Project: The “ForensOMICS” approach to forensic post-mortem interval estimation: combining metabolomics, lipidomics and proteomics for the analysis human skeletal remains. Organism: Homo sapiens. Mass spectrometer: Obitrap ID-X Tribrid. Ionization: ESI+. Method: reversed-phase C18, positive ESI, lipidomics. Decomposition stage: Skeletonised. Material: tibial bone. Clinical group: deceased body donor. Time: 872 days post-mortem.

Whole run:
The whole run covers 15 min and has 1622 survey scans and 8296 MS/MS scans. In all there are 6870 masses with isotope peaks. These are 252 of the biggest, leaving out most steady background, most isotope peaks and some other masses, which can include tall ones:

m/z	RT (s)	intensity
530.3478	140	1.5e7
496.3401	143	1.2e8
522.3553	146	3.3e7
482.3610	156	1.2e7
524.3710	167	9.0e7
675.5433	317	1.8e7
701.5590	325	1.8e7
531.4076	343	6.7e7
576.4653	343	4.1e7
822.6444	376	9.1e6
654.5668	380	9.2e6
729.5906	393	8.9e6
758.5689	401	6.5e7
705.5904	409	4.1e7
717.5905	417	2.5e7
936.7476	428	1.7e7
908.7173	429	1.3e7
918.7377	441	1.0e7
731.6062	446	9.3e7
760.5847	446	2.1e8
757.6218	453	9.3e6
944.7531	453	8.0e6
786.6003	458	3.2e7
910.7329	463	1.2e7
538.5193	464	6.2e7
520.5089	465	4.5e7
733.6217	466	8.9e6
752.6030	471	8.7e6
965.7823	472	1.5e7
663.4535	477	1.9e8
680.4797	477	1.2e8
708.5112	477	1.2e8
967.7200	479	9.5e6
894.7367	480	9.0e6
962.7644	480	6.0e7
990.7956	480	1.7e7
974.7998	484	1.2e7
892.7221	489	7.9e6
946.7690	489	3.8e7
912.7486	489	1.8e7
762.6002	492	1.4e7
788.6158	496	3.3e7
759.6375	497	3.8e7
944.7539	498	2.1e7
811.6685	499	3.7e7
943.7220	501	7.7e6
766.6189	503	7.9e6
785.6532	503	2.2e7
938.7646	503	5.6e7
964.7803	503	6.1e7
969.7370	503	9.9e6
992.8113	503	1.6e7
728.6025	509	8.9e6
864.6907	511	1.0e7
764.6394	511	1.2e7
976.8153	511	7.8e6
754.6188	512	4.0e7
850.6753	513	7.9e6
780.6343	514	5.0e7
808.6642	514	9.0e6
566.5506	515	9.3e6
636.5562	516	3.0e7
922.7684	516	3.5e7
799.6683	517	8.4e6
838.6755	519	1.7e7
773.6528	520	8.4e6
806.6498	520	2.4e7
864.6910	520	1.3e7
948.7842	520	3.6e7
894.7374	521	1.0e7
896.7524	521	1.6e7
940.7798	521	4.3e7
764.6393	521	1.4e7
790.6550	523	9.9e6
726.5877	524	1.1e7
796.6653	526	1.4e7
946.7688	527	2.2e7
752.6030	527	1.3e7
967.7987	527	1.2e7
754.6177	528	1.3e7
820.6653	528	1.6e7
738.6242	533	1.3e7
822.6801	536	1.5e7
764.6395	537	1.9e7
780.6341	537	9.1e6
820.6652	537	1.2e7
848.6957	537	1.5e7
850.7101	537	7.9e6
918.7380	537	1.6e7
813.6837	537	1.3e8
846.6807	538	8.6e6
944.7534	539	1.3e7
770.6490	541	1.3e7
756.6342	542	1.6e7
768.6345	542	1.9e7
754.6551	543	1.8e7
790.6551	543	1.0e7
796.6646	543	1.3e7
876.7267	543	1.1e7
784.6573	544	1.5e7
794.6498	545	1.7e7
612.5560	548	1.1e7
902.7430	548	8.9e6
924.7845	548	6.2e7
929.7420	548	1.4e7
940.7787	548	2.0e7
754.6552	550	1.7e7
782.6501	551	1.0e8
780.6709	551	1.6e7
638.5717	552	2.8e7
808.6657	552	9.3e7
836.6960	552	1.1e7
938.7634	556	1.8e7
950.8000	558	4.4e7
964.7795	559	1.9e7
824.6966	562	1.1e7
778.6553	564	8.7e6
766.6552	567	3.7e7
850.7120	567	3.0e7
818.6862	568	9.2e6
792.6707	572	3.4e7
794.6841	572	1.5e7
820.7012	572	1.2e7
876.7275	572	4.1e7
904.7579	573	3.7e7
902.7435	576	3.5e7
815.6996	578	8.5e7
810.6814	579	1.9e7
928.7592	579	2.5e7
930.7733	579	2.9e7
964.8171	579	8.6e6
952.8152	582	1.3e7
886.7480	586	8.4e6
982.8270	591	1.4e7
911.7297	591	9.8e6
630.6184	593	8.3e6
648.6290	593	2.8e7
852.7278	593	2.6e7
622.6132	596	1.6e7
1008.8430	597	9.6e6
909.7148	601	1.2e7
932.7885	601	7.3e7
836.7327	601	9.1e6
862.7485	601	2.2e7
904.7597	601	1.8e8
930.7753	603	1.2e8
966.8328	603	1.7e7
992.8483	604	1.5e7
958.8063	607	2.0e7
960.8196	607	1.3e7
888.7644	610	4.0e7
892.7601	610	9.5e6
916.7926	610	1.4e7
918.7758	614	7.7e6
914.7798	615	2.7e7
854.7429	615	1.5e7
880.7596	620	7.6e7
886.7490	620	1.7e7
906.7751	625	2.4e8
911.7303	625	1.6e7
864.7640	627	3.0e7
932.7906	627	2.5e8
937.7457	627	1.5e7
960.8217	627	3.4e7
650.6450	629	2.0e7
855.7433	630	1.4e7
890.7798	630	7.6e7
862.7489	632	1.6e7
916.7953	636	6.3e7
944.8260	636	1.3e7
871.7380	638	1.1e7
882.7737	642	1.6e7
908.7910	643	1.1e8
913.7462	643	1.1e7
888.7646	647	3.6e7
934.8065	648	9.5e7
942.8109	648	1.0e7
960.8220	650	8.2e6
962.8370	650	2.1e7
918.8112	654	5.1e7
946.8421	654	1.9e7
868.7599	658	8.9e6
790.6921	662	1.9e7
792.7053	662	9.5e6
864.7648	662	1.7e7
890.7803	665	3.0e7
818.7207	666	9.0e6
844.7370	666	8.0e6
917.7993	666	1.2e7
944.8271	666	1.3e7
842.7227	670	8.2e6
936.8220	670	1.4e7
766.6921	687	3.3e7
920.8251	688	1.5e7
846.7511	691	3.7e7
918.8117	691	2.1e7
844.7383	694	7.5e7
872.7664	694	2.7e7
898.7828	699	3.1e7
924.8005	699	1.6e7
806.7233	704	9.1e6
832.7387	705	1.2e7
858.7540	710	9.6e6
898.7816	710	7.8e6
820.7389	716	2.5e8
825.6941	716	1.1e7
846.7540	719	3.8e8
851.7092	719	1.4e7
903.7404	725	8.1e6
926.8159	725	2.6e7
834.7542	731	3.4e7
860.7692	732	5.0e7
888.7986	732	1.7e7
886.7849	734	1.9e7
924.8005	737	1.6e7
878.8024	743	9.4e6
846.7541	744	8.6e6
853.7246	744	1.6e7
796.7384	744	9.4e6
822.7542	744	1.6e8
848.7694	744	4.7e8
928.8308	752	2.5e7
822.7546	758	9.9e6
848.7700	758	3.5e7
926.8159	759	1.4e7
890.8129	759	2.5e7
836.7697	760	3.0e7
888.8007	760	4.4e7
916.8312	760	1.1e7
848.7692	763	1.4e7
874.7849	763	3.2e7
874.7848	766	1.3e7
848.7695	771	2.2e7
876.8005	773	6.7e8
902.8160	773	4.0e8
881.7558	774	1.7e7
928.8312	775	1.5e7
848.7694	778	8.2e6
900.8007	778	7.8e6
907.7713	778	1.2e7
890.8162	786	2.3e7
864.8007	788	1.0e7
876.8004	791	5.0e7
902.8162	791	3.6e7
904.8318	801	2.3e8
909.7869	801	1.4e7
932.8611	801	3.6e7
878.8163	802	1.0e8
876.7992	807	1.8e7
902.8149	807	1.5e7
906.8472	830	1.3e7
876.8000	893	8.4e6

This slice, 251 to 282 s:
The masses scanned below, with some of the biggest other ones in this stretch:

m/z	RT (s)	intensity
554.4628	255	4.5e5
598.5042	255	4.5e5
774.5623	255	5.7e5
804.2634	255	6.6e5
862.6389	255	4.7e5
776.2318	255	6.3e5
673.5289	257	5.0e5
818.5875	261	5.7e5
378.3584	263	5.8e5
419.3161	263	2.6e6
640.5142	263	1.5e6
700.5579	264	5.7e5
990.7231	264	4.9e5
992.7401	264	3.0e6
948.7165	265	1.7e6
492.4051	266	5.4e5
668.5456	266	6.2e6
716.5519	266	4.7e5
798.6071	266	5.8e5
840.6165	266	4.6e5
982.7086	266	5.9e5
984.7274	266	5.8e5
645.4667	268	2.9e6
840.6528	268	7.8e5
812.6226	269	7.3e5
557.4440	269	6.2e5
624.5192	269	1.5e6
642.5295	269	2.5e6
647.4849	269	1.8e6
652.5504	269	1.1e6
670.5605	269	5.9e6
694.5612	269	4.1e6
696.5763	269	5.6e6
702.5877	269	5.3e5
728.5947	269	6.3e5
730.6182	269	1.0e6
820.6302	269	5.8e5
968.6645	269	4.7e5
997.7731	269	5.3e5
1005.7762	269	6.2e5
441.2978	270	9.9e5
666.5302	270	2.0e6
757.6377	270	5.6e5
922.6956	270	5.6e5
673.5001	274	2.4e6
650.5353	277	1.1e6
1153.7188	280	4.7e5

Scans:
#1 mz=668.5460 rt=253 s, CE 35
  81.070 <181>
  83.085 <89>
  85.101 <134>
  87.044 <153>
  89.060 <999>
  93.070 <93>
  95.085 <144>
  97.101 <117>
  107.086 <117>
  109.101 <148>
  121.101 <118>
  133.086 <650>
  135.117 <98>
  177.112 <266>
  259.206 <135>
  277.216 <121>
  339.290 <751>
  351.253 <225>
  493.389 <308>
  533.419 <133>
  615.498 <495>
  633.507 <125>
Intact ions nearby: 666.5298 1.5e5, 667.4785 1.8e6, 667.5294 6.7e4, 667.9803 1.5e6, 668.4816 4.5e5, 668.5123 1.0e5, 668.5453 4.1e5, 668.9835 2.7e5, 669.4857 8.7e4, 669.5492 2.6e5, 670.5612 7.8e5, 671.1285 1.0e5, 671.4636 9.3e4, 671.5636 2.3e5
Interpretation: Likely formula C39H70O7 ([M+NH4]+, ion C39H74NO7+). A better scan would help confirm this. Confidence 0.80. The spectrum may be mixed.
Peaks: 633.507 C39H69O6+; 615.498 C39H67O5+; 493.389 C30H53O5+; 351.253 C21H35O4+; 339.290 C21H39O3+; 277.216 C18H29O2+; 259.206 C18H27O+; 109.101 C8H13+; 107.086 C8H11+; 97.101 C7H13+; 95.085 C7H11+; 93.070 C7H9+; 87.044 C4H7O2+; 85.101 C6H13+; 83.085 C6H11+; 81.070 C6H9+

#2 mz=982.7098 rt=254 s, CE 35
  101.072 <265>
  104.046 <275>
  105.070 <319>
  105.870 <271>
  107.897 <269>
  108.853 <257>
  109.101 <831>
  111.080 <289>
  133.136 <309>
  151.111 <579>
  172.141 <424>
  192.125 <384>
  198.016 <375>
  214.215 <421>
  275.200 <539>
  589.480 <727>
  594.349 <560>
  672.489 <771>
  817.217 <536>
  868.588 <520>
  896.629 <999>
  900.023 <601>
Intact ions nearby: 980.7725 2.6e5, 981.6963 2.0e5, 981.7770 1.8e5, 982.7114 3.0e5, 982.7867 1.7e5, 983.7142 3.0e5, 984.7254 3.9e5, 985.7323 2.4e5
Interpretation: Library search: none. Formula: undetermined. Small ions: 151.111 C10H15O+, 111.080 C7H11O+, 109.101 C8H13+, 105.070 C8H9+.

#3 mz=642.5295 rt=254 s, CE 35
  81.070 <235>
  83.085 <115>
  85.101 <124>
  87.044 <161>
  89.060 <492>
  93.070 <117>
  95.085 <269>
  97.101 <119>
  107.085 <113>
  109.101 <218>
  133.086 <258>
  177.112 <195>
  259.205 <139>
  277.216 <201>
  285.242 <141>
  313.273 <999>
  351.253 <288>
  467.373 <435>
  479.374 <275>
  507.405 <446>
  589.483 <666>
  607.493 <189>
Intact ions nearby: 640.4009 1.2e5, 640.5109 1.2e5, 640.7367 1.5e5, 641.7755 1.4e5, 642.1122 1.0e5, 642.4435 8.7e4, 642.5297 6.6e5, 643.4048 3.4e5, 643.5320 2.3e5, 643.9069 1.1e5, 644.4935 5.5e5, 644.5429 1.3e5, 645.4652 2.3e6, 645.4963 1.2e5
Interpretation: Ion formula probably C37H72NO7+.
Peaks: 607.493 C37H67O6+; 589.483 C37H65O5+; 467.373 C28H51O5+; 351.253 C21H35O4+; 313.273 C19H37O3+; 285.242 C17H33O3+; 277.216 C18H29O2+; 259.205 C18H27O+; 109.101 C8H13+; 107.085 C8H11+; 97.101 C7H13+; 95.085 C7H11+; 93.070 C7H9+; 87.044 C4H7O2+; 85.101 C6H13+; 83.085 C6H11+; 81.070 C6H9+

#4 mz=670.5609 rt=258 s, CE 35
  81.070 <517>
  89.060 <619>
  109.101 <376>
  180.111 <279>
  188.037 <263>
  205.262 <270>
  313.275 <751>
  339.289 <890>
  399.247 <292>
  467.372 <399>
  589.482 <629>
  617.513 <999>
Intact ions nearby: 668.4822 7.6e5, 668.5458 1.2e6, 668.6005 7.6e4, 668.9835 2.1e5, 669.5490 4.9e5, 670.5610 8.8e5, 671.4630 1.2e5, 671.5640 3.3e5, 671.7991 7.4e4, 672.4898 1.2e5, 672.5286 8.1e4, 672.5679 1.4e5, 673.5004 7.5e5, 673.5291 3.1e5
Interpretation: Ion formula probably C39H76NO7+. Confidence 0.76.
Peaks: 617.513 C39H69O5+; 589.482 C37H65O5+; 467.372 C28H51O5+; 339.289 C21H39O3+; 313.275 C19H37O3+; 109.101 C8H13+; 81.070 C6H9+

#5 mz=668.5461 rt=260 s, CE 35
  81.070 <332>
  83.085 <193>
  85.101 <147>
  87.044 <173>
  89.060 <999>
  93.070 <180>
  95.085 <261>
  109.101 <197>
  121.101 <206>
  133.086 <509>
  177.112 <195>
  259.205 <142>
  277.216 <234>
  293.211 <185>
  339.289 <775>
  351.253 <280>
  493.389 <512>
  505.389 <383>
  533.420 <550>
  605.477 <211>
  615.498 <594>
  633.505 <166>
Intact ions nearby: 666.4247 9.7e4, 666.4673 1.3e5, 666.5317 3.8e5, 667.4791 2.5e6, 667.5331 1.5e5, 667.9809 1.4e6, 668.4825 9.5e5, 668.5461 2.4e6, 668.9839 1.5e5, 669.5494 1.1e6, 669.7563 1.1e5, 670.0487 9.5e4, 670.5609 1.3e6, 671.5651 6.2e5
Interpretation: Likely formula C39H70O7 ([M+NH4]+, ion C39H74NO7+). A better scan would help confirm this. Confidence 0.80. The spectrum may be mixed.
Peaks: 633.505 C39H69O6+; 615.498 C39H67O5+; 605.477 C37H65O6+; 493.389 C30H53O5+; 351.253 C21H35O4+; 339.289 C21H39O3+; 293.211 C18H29O3+; 277.216 C18H29O2+; 259.205 C18H27O+; 109.101 C8H13+; 95.085 C7H11+; 93.070 C7H9+; 87.044 C4H7O2+; 85.101 C6H13+; 83.085 C6H11+; 81.070 C6H9+

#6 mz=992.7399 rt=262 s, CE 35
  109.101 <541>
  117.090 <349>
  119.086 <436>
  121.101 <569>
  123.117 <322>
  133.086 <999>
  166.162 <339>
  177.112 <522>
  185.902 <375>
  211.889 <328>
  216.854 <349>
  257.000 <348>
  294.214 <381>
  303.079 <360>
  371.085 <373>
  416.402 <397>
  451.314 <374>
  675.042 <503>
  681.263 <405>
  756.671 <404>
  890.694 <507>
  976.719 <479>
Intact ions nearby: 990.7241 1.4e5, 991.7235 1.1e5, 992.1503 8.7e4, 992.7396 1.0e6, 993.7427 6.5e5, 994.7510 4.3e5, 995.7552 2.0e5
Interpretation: Ion formula probably C57H102NO12+. A better scan would help confirm this. Confidence 0.71.
Peaks: 976.719 C57H100O12+•; 890.694 C49H96NO12+; 756.671 C45H90NO7+; 416.402 C29H52O+•; 123.117 C9H15+; 119.086 C9H11+; 117.090 C6H13O2+; 109.101 C8H13+

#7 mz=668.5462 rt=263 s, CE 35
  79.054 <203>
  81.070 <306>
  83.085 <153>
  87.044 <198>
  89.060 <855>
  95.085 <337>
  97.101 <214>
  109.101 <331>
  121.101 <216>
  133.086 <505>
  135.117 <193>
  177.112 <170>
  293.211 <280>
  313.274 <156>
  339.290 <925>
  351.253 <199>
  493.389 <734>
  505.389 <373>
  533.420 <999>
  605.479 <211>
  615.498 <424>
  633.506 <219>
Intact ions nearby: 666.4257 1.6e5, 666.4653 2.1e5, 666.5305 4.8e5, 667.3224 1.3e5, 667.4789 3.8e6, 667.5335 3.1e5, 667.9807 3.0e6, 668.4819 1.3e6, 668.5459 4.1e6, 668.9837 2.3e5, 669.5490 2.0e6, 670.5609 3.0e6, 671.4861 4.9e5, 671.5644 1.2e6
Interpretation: Likely formula C39H70O7 ([M+NH4]+, ion C39H74NO7+). A better scan would help confirm this. Confidence 0.80. The spectrum may be mixed.
Peaks: 633.506 C39H69O6+; 615.498 C39H67O5+; 605.479 C37H65O6+; 493.389 C30H53O5+; 351.253 C21H35O4+; 339.290 C21H39O3+; 313.274 C19H37O3+; 293.211 C18H29O3+; 109.101 C8H13+; 97.101 C7H13+; 95.085 C7H11+; 87.044 C4H7O2+; 83.085 C6H11+; 81.070 C6H9+; 79.054 C6H7+

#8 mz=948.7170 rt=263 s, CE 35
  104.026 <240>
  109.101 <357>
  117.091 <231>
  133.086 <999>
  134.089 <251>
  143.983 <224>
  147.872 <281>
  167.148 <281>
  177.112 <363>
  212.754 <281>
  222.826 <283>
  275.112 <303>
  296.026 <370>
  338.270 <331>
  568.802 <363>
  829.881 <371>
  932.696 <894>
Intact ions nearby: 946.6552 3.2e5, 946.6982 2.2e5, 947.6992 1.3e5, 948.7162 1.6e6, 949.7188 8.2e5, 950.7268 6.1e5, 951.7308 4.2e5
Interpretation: Ion formula probably C48H102NO16+. A better scan would help confirm this.

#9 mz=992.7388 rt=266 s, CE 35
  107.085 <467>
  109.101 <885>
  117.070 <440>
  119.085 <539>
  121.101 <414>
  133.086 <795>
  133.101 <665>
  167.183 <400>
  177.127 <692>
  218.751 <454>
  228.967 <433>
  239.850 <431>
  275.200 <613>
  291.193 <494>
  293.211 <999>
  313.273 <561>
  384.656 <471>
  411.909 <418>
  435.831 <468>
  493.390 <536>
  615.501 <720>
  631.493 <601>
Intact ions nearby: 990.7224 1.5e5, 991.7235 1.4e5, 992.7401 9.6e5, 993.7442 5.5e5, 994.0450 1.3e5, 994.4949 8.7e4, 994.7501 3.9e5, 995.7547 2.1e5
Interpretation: Ion formula probably C57H102NO12+. Confidence 0.76.
Peaks: 631.493 C39H67O6+; 313.273 C19H37O3+; 293.211 C18H29O3+; 275.200 C18H27O2+; 177.127 C12H17O+; 119.085 C9H11+; 117.070 C9H9+; 109.101 C8H13+; 107.085 C8H11+

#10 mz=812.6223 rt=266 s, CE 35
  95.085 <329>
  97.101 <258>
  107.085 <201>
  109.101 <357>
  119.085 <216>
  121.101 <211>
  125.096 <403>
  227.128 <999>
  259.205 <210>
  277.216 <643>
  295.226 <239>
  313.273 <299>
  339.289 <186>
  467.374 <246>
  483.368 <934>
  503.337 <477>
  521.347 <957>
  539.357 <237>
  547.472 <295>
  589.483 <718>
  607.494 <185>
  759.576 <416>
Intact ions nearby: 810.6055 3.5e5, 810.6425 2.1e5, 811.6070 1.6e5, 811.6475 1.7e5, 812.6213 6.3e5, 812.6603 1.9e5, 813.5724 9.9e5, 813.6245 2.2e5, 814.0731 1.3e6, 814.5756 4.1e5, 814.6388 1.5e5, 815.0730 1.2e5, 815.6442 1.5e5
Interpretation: Ion formula probably C46H86NO10+.
Peaks: 759.576 C46H79O8+; 607.494 C37H67O6+; 589.483 C37H65O5+; 547.472 C35H63O4+; 539.357 C30H51O8+; 483.368 C28H51O6+; 467.374 C28H51O5+; 339.289 C21H39O3+; 313.273 C19H37O3+; 295.226 C18H31O3+; 277.216 C18H29O2+; 259.205 C18H27O+; 227.128 C12H19O4+; 125.096 C8H13O+; 119.085 C9H11+; 109.101 C8H13+; 107.085 C8H11+; 97.101 C7H13+; 95.085 C7H11+

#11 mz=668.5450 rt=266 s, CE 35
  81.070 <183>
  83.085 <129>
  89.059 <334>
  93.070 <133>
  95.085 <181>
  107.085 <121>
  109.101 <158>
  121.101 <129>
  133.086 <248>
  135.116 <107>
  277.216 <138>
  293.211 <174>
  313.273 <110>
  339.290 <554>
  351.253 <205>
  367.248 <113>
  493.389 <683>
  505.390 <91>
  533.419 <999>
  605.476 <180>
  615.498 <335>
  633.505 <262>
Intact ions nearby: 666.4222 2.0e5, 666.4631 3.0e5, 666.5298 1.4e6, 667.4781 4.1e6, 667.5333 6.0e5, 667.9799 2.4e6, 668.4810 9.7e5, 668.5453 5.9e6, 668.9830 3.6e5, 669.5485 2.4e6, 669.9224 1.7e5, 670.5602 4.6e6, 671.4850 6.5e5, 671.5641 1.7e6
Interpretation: Likely formula C39H70O7 ([M+NH4]+, ion C39H74NO7+). A better scan would help confirm this. Confidence 0.79.
Peaks: 615.498 C39H67O5+; 605.476 C37H65O6+; 493.389 C30H53O5+; 367.248 C21H35O5+; 351.253 C21H35O4+; 339.290 C21H39O3+; 313.273 C19H37O3+; 293.211 C18H29O3+; 277.216 C18H29O2+; 109.101 C8H13+; 107.085 C8H11+; 95.085 C7H11+; 93.070 C7H9+; 83.085 C6H11+; 81.070 C6H9+

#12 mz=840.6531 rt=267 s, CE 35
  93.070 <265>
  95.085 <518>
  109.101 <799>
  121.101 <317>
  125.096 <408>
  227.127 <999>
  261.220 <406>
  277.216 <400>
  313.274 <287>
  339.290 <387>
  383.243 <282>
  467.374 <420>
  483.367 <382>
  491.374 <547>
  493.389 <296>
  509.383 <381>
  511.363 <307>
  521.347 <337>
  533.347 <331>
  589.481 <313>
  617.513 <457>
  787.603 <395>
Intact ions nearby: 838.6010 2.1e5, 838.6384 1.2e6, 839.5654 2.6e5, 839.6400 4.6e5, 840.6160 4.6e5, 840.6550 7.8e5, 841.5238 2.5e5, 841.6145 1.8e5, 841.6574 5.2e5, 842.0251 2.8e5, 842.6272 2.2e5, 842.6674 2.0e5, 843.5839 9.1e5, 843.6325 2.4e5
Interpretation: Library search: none. Formula: undetermined. Small ions: 125.096 C8H13O+, 109.101 C8H13+, 95.085 C7H11+, 93.070 C7H9+.

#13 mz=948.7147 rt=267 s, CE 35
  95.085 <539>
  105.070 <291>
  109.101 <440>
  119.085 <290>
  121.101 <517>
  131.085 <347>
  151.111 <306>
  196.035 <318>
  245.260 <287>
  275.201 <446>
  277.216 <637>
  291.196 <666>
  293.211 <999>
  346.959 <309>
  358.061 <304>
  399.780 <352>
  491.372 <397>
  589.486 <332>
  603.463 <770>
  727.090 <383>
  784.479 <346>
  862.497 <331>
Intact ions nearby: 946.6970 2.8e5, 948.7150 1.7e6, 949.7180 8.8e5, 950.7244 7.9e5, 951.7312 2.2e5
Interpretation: [M+NH4]+ of C48H98O16; a weak lead is CCCCCCCCCCCCCCCCCCOCCOCCOCCOCCOCCOCCOCCOCCOCCOCCOCCOCCOCCOCCOCCO or something close to it. A better scan would help confirm this. Confidence 0.51.
Peaks: 491.372 C30H51O5+; 293.211 C18H29O3+; 291.196 C18H27O3+; 277.216 C18H29O2+; 275.201 C18H27O2+; 151.111 C10H15O+; 131.085 C10H11+; 119.085 C9H11+; 109.101 C8H13+; 105.070 C8H9+; 95.085 C7H11+

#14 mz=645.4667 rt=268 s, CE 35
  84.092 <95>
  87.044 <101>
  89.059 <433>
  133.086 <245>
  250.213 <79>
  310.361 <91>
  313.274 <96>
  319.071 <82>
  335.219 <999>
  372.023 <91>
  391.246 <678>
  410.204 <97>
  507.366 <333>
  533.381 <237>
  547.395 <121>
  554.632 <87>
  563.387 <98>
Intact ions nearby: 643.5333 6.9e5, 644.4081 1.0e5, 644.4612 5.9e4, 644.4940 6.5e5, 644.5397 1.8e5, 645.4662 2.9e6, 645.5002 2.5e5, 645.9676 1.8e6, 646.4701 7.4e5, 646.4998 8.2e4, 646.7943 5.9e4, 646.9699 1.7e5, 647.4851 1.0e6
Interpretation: Likely formula C37H66O7 ([M+Na]+, ion C37H66NaO7+). This ion alone may not settle the call. Confidence 0.79.
Peaks: 547.395 C31H56NaO6+; 335.219 C18H32NaO4+; 313.274 C19H37O3+; 87.044 C4H7O2+

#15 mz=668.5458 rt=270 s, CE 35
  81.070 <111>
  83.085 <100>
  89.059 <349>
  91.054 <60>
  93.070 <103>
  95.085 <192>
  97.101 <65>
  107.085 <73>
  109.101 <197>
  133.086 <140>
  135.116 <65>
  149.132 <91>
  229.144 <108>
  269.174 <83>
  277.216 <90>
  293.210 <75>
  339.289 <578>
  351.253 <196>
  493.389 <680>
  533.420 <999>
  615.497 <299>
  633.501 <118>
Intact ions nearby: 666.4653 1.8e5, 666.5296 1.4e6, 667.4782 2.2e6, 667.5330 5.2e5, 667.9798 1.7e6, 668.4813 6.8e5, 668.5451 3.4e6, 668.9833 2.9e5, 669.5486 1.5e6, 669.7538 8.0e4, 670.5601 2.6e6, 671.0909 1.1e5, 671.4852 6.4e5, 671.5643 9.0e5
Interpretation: Likely formula C39H70O7 ([M+NH4]+, ion C39H74NO7+). A better scan would help confirm this. Confidence 0.76.
Peaks: 615.497 C39H67O5+; 493.389 C30H53O5+; 351.253 C21H35O4+; 339.289 C21H39O3+; 293.210 C18H29O3+; 277.216 C18H29O2+; 269.174 C15H25O4+; 229.144 C12H21O4+; 149.132 C11H17+; 109.101 C8H13+; 107.085 C8H11+; 97.101 C7H13+; 95.085 C7H11+; 93.070 C7H9+; 91.054 C7H7+; 83.085 C6H11+; 81.070 C6H9+

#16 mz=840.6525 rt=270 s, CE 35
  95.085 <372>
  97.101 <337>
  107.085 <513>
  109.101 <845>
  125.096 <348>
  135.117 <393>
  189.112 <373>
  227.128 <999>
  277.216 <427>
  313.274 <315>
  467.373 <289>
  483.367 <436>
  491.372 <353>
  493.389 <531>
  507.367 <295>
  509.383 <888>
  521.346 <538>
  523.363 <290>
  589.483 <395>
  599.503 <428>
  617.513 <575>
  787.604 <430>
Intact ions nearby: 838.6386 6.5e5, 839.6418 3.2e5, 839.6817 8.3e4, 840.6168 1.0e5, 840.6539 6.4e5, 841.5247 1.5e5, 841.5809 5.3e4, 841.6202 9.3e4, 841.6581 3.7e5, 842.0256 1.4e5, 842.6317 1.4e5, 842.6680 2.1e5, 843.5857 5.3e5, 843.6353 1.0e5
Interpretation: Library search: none. Formula: undetermined. Small ions: 125.096 C8H13O+, 109.101 C8H13+, 107.085 C8H11+, 97.101 C7H13+, 95.085 C7H11+.

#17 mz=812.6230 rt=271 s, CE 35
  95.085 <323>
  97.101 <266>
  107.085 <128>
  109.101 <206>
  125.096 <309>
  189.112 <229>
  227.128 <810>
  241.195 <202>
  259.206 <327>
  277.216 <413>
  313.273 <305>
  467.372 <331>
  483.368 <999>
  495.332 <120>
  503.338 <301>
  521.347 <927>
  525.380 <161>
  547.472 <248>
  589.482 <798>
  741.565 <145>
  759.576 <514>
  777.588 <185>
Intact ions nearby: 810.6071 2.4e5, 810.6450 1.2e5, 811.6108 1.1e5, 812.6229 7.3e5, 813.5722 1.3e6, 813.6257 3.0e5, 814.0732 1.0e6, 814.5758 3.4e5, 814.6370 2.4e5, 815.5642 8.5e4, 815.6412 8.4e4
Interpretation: Ion formula probably C46H86NO10+.
Peaks: 777.588 C46H81O9+; 759.576 C46H79O8+; 741.565 C46H77O7+; 589.482 C37H65O5+; 547.472 C35H63O4+; 525.380 C30H53O7+; 495.332 C28H47O7+; 483.368 C28H51O6+; 467.372 C28H51O5+; 313.273 C19H37O3+; 277.216 C18H29O2+; 259.206 C18H27O+; 241.195 C18H25+; 227.128 C12H19O4+; 189.112 C9H17O4+; 125.096 C8H13O+; 109.101 C8H13+; 107.085 C8H11+; 97.101 C7H13+; 95.085 C7H11+

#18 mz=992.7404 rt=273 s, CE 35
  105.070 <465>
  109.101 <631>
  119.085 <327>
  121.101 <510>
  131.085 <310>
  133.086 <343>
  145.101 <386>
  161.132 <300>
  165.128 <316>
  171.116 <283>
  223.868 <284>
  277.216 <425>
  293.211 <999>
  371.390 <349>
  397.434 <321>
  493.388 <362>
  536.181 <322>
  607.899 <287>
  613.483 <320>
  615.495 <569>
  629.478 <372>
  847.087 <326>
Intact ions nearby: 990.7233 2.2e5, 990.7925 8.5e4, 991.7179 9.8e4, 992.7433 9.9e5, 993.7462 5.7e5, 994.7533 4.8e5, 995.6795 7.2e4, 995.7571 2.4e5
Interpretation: Likely formula C57H98O12 ([M+NH4]+, ion C57H102NO12+). A better scan would help confirm this. Confidence 0.71.
Peaks: 629.478 C39H65O6+; 615.495 C39H67O5+; 613.483 C39H65O5+; 493.388 C30H53O5+; 293.211 C18H29O3+; 277.216 C18H29O2+; 171.116 C13H15+; 165.128 C11H17O+; 161.132 C12H17+; 145.101 C11H13+; 131.085 C10H11+; 119.085 C9H11+; 109.101 C8H13+; 105.070 C8H9+

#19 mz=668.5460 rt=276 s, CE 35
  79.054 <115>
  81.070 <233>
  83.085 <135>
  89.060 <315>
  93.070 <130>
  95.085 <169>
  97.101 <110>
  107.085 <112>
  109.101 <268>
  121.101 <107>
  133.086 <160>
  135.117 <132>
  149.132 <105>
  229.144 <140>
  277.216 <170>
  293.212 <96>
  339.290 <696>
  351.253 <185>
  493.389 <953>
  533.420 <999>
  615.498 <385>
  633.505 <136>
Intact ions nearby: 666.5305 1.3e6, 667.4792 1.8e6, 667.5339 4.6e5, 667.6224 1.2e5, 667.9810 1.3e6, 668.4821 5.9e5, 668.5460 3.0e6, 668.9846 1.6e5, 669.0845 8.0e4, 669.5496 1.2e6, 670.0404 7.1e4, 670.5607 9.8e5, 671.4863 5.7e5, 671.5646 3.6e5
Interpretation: Ion formula probably C39H74NO7+. A better scan would help confirm this. Confidence 0.75.
Peaks: 633.505 C39H69O6+; 615.498 C39H67O5+; 493.389 C30H53O5+; 351.253 C21H35O4+; 339.290 C21H39O3+; 293.212 C18H29O3+; 277.216 C18H29O2+; 229.144 C12H21O4+; 149.132 C11H17+; 109.101 C8H13+; 107.085 C8H11+; 97.101 C7H13+; 95.085 C7H11+; 93.070 C7H9+; 83.085 C6H11+; 81.070 C6H9+; 79.054 C6H7+

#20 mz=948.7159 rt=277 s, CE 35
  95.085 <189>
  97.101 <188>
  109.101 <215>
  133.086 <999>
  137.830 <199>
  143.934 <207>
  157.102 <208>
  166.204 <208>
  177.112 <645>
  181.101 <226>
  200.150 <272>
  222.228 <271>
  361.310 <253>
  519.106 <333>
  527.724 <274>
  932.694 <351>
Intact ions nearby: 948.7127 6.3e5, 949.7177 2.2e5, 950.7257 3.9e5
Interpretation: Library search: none. Formula: undetermined. Small ions: 109.101 C8H13+, 97.101 C7H13+, 95.085 C7H11+.

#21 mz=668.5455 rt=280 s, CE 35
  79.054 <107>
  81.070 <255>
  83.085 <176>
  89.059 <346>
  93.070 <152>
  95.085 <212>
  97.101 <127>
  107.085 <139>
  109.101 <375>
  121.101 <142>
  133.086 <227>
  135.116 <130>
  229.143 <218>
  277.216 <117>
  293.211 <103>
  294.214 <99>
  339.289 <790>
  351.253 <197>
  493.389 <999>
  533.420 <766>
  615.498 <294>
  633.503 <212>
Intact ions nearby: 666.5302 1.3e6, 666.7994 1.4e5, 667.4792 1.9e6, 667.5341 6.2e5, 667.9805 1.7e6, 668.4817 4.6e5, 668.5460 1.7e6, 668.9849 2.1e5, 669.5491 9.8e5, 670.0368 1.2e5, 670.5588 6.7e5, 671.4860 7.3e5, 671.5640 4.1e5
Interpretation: Ion formula probably C39H74NO7+. The spectrum may be mixed.
Peaks: 615.498 C39H67O5+; 493.389 C30H53O5+; 351.253 C21H35O4+; 339.289 C21H39O3+; 293.211 C18H29O3+; 277.216 C18H29O2+; 229.143 C12H21O4+; 109.101 C8H13+; 107.085 C8H11+; 97.101 C7H13+; 95.085 C7H11+; 93.070 C7H9+; 83.085 C6H11+; 81.070 C6H9+; 79.054 C6H7+

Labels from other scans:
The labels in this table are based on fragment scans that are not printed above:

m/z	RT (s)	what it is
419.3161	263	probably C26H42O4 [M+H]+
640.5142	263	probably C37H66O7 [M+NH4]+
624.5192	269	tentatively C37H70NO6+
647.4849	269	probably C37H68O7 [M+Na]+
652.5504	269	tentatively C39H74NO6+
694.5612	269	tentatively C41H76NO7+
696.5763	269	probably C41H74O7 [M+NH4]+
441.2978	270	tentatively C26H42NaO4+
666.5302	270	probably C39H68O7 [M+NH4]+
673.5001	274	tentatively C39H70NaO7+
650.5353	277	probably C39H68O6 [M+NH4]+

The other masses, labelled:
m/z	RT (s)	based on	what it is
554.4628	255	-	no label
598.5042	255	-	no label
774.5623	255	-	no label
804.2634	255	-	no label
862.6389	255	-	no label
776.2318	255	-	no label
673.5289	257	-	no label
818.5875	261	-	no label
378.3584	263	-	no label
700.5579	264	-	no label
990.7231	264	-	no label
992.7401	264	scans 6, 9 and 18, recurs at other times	probably C57H98O12 [M+NH4]+ (perhaps background, or a peak's tail)
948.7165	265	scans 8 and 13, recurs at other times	tentatively CCCCCCCCCCCCCCCCCCOCCOCCOCCOCCOCCOCCOCCOCCOCCOCCOCCOCCOCCOCCOCCO or an isomer, C48H98O16 [M+NH4]+, usually a lab contaminant (perhaps background, or a peak's tail)
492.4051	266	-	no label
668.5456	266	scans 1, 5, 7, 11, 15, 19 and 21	probably C39H70O7 [M+NH4]+ (the spectrum may be mixed)
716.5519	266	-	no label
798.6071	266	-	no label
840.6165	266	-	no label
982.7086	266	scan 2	no label
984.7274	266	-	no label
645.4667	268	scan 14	probably C37H66O7 [M+Na]+
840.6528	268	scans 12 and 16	no label
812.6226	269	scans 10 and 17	tentatively C46H86NO10+
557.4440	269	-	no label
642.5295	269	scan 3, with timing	probably [M+NH4]+ of the molecule that gives 647.4849 (C37H68O7)
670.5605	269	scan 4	tentatively C39H76NO7+
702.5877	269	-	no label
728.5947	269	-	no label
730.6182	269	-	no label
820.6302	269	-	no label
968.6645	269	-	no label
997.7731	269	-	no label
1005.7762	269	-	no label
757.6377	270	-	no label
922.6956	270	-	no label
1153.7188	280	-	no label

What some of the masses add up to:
- At 269 s, 2 masses probably come from one molecule, C37H68O7: 647.4849 [M+Na]+ and 642.5295 [M+NH4]+.